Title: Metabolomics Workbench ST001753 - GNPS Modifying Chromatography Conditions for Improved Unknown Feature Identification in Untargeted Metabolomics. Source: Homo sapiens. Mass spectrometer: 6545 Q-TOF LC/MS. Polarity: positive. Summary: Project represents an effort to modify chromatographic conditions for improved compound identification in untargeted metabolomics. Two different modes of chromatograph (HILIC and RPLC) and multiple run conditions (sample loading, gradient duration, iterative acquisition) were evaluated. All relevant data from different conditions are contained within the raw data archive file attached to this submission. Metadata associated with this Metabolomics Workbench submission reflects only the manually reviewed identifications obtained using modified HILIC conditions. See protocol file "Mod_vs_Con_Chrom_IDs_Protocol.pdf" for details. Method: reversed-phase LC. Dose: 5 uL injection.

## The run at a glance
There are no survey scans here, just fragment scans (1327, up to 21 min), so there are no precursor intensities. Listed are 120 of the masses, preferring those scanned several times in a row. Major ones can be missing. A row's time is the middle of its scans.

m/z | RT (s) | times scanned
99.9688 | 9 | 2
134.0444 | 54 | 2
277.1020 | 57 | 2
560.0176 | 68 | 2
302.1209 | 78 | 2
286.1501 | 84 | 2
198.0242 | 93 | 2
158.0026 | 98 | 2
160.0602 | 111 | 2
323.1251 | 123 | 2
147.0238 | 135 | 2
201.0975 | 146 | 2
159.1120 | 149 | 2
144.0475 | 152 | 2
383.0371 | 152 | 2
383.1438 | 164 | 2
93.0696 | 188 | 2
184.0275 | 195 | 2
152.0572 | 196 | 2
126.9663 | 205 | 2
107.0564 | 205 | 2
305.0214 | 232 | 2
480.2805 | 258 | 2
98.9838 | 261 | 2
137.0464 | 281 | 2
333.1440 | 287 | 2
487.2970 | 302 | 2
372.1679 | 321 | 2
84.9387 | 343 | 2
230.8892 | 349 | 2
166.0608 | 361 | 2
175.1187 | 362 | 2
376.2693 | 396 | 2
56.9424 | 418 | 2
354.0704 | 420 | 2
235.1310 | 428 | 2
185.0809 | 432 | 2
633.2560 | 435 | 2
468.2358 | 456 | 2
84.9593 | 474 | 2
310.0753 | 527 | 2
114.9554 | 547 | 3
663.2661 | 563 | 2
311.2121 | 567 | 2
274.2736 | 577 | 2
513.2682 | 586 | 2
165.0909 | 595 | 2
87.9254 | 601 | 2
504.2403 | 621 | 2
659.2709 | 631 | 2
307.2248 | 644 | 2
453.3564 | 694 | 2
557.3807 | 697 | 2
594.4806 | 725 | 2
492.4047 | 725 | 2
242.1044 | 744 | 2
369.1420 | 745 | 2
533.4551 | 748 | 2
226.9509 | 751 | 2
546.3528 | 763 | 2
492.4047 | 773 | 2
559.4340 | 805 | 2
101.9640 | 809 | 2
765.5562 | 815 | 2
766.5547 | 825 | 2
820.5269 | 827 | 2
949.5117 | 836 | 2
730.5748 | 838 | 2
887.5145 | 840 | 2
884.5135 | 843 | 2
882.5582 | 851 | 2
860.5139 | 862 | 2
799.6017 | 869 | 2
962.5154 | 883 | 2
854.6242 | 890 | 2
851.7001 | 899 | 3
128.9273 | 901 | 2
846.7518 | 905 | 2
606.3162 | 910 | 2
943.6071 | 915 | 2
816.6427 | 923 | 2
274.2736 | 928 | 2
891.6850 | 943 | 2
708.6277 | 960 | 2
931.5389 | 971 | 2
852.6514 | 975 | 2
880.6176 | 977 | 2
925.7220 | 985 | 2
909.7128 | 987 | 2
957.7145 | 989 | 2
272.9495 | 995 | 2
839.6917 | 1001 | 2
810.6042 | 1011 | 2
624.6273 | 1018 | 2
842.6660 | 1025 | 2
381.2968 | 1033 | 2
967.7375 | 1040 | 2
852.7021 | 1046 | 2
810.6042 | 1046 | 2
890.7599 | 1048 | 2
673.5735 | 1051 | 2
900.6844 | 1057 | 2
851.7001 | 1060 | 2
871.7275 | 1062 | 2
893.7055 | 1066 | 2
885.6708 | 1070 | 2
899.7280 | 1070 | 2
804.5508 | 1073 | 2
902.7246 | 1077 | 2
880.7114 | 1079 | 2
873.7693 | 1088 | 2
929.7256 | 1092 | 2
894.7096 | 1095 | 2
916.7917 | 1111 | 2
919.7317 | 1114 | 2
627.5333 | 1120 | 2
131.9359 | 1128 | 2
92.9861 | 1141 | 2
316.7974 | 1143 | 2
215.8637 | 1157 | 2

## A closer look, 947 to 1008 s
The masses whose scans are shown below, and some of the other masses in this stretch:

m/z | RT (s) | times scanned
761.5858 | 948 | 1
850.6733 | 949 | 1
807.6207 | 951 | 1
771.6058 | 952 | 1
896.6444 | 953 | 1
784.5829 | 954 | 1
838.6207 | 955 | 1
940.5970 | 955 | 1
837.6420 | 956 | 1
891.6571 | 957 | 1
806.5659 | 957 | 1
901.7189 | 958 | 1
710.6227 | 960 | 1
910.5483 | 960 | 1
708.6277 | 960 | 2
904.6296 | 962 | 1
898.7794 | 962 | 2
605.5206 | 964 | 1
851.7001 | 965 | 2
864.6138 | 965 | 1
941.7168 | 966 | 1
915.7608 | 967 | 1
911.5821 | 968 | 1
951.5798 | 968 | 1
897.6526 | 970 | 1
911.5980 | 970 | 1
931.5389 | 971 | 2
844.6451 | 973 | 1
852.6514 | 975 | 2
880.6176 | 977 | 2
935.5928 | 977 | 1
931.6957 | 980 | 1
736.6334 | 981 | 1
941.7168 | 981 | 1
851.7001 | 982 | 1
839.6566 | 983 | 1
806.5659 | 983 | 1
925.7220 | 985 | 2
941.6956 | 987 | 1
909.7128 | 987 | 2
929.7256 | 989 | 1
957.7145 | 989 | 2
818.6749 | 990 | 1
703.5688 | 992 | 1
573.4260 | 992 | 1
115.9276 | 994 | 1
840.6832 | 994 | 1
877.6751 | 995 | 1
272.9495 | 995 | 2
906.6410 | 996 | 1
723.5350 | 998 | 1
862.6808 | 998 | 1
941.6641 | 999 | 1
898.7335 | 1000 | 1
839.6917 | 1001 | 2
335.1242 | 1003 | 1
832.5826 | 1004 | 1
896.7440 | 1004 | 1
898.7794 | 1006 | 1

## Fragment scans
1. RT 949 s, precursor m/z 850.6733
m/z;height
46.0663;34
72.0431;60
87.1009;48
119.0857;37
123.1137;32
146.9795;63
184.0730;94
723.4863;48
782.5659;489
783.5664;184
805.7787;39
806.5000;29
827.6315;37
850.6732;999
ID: Best ion formula, uncertain: C47H94N3NaO6P+. This ion alone may not settle the call.

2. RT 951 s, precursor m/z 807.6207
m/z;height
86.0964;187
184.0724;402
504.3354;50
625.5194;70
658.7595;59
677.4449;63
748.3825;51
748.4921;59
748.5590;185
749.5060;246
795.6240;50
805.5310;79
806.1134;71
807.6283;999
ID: By mass alone: 86.0964 C5H12N+.

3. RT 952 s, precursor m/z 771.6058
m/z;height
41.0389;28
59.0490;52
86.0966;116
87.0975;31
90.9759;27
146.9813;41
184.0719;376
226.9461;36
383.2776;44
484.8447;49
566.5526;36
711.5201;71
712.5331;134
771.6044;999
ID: Neutral losses: C3H9N to 712.5331. By mass alone: 86.0966 C5H12N+, 59.0490 C3H7O+, 41.0389 C3H5+.

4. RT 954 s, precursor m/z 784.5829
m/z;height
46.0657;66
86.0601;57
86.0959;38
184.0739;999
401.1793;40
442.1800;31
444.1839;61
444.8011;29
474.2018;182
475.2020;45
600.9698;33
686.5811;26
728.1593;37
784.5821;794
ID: Likely the lipid PC 36:3 (C44H82NO8P, [M+H]+). Estimated probability 0.74.
Assigned peaks:
- 784.5821 C44H83NO8P+ (precursor)
- 184.0739 C5H15NO4P+
- 86.0601 C4H8NO+
- 46.0657 C2H8N+

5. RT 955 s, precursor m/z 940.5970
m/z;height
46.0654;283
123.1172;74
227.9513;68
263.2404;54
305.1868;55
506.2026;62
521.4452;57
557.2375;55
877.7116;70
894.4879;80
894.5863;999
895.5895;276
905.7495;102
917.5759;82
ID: Neutral losses: CH2O2 to 894.5863. By mass alone: 123.1172 C9H15+, 46.0654 C2H8N+.

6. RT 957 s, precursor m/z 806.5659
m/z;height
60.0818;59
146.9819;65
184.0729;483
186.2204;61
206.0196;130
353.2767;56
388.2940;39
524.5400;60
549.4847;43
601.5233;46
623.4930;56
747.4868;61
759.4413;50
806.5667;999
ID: Elutes with scan 4, and together they fit one molecule, C44H82NO8P, as [M+H]+ there and [M+Na]+ here. Going by this scan only: Likely the lipid PC 38:6 (C46H80NO8P, [M+H]+). Estimated probability 0.74.
Assigned peaks:
- 806.5667 C46H81NO8P+ (precursor)
- 549.4847 C35H65O4+
- 524.5400 C34H70NO2+
- 388.2940 C21H43NO3P+
- 206.0196 C6H9NO5P+
- 186.2204 C12H28N+
- 184.0729 C5H15NO4P+
- 60.0818 C3H10N+

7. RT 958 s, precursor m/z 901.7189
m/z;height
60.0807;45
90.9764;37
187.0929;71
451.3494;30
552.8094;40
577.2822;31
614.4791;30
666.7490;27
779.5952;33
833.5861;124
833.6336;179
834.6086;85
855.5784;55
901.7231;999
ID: By mass alone: 60.0807 C3H10N+.

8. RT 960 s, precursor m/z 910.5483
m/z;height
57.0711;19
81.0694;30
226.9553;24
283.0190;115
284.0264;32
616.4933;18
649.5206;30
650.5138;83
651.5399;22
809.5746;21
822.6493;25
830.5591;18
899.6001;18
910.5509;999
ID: By mass alone: 81.0694 C6H9+.

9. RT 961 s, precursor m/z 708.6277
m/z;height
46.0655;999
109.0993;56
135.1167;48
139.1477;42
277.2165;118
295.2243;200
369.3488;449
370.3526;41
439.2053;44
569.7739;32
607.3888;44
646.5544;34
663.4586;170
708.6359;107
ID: Ranked ion formulas (unconfirmed): C47H82NO3+ 0.52. Assuming C47H82NO3+: assigned ions: 369.3488 C27H45+, 295.2243 C18H31O3+, 277.2165 C18H29O2+, 139.1477 C10H19+, 135.1167 C10H15+.

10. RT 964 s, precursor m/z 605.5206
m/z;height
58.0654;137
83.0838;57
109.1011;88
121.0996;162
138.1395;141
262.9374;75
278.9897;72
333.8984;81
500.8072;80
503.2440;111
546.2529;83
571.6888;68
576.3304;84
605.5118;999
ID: By mass alone: 109.1011 C8H13+, 58.0654 C3H8N+.

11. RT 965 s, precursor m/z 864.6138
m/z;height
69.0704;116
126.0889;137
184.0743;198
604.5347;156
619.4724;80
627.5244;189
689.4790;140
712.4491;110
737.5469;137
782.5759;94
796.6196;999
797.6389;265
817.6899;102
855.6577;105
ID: Best ion formula, uncertain: C49H87NO9P+.
Assigned peaks:
- 737.5469 C43H78O7P+ (loss of C6H9NO2)
- 712.4491 C38H67NO9P+ (loss of C11H20)
- 69.0704 C5H9+

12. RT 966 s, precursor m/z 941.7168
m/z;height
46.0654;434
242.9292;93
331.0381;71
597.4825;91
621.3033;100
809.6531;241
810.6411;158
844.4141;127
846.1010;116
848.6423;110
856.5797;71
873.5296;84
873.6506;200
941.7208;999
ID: Neutral losses: C5H8 to 873.6506. By mass alone: 46.0654 C2H8N+.

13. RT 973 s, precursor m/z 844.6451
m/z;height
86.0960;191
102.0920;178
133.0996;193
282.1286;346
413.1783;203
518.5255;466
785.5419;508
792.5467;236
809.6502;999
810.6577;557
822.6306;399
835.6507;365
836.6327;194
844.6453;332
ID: Neutral losses: H2S to 810.6577. By mass alone: 102.0920 C5H12NO+, 86.0960 C5H12N+.

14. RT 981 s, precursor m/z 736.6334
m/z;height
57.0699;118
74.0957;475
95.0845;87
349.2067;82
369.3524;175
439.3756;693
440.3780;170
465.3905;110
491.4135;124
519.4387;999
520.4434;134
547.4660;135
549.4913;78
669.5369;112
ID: By mass alone: 74.0957 C4H12N+, 57.0699 C4H9+.

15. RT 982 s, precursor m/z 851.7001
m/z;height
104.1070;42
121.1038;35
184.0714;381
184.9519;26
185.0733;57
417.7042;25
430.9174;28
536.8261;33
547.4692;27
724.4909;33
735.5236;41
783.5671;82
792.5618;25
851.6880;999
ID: Best ion formula, uncertain: C50H96N2O6P+.

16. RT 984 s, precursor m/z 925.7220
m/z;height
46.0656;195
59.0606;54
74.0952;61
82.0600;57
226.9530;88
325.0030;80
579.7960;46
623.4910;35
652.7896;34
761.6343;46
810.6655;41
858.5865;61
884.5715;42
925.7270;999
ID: By mass alone: 74.0952 C4H12N+, 59.0606 C2H7N2+, 46.0656 C2H8N+.

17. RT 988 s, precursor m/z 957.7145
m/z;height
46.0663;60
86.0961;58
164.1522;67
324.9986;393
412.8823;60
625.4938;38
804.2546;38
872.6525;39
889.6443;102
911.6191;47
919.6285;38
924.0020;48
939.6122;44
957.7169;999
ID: By mass alone: 86.0961 C5H12N+, 46.0663 C2H8N+.

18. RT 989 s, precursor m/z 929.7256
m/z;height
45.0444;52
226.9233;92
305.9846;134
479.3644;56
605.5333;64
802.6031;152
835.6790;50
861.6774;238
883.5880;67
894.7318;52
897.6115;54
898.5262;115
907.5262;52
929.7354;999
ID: Unknown.

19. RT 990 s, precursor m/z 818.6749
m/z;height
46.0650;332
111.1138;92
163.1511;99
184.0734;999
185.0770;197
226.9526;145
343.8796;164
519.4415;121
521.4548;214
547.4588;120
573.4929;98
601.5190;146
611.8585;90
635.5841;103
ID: Best ion formula, uncertain: C45H93N3O7P+. Estimated probability 0.57.
Assigned peaks:
- 184.0734 C5H15NO4P+
- 46.0650 C2H8N+

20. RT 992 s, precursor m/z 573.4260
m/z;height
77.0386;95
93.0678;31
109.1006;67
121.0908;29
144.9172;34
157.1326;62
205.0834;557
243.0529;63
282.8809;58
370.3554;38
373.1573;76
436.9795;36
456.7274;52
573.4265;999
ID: By mass alone: 109.1006 C8H13+, 77.0386 C6H5+.

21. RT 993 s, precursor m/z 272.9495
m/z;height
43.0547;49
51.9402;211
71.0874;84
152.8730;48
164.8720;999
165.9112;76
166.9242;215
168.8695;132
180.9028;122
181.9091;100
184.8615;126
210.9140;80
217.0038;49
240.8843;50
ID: Reads as inorganic or metal-containing ion. A better scan would help confirm this. Estimated probability 0.76.

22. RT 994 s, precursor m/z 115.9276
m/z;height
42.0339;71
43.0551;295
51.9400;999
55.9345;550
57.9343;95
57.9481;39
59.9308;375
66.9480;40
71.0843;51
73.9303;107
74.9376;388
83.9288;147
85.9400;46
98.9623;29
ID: Reads as inorganic or metal-containing ion. Estimated probability 0.80.

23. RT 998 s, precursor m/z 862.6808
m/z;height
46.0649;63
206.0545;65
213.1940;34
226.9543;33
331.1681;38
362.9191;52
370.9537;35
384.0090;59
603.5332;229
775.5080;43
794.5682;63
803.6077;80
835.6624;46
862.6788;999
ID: Neutral losses: C3H9N to 803.6077. By mass alone: 46.0649 C2H8N+.

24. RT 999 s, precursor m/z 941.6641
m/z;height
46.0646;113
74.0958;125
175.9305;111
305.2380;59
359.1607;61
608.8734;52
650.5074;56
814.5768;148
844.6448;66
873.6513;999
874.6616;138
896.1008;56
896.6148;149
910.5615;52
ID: By mass alone: 74.0958 C4H12N+, 46.0646 C2H8N+.

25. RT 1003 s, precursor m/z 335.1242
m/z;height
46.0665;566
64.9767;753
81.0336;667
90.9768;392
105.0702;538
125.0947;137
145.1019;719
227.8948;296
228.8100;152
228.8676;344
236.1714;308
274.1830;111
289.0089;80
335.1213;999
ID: By mass alone: 145.1019 C11H13+, 105.0702 C8H9+.

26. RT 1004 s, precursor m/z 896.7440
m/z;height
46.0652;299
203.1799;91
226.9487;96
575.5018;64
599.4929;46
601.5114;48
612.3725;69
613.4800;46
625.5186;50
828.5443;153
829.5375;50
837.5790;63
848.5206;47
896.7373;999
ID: By mass alone: 46.0652 C2H8N+.

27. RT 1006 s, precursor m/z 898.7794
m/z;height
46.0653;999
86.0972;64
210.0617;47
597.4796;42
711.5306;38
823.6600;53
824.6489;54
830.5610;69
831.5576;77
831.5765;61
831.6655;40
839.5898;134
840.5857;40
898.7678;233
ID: By mass alone: 86.0972 C5H12N+, 46.0653 C2H8N+.

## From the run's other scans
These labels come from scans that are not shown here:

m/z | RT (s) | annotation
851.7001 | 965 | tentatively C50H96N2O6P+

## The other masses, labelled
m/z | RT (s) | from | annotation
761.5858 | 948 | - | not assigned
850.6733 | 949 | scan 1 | tentatively C47H94N3NaO6P+
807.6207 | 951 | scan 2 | not assigned
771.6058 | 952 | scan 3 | not assigned
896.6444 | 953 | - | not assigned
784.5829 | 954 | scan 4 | likely PC 36:3, C44H82NO8P [M+H]+
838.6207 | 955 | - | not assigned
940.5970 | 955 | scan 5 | not assigned
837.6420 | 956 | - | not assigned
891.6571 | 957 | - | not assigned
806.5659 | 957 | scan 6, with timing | likely PC 38:6, C46H80NO8P [M+H]+, though it may just be [M+Na]+ of the molecule that gives 784.5829 (likely PC 36:3)
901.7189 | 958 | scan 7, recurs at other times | not assigned (perhaps background, or a peak's tail)
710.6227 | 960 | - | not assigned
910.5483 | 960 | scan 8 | not assigned
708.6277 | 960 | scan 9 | not assigned
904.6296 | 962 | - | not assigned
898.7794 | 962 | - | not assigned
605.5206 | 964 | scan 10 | not assigned
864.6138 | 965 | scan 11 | tentatively C49H87NO9P+
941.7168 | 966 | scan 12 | not assigned
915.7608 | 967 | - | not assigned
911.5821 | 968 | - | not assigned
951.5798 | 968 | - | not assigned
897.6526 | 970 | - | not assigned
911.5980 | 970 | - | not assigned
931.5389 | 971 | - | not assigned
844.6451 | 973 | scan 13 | not assigned
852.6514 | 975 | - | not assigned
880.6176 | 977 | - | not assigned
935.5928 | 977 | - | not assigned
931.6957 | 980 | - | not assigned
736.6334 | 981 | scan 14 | not assigned
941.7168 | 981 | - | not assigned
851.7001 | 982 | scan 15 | tentatively C50H96N2O6P+
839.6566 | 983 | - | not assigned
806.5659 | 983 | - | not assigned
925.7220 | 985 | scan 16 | not assigned
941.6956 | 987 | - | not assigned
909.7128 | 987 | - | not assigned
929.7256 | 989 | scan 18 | not assigned
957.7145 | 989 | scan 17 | not assigned
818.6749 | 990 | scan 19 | tentatively C45H93N3O7P+
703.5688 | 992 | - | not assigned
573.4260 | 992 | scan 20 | not assigned
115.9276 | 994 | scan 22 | probably an inorganic or metal-containing ion
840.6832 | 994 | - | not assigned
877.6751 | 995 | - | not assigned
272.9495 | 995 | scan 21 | probably an inorganic or metal-containing ion
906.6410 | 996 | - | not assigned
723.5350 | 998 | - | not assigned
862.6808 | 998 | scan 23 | not assigned
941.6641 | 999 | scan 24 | not assigned
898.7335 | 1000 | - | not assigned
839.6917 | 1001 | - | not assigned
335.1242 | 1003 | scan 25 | not assigned
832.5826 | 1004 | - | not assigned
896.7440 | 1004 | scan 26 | not assigned
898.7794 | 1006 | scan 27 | not assigned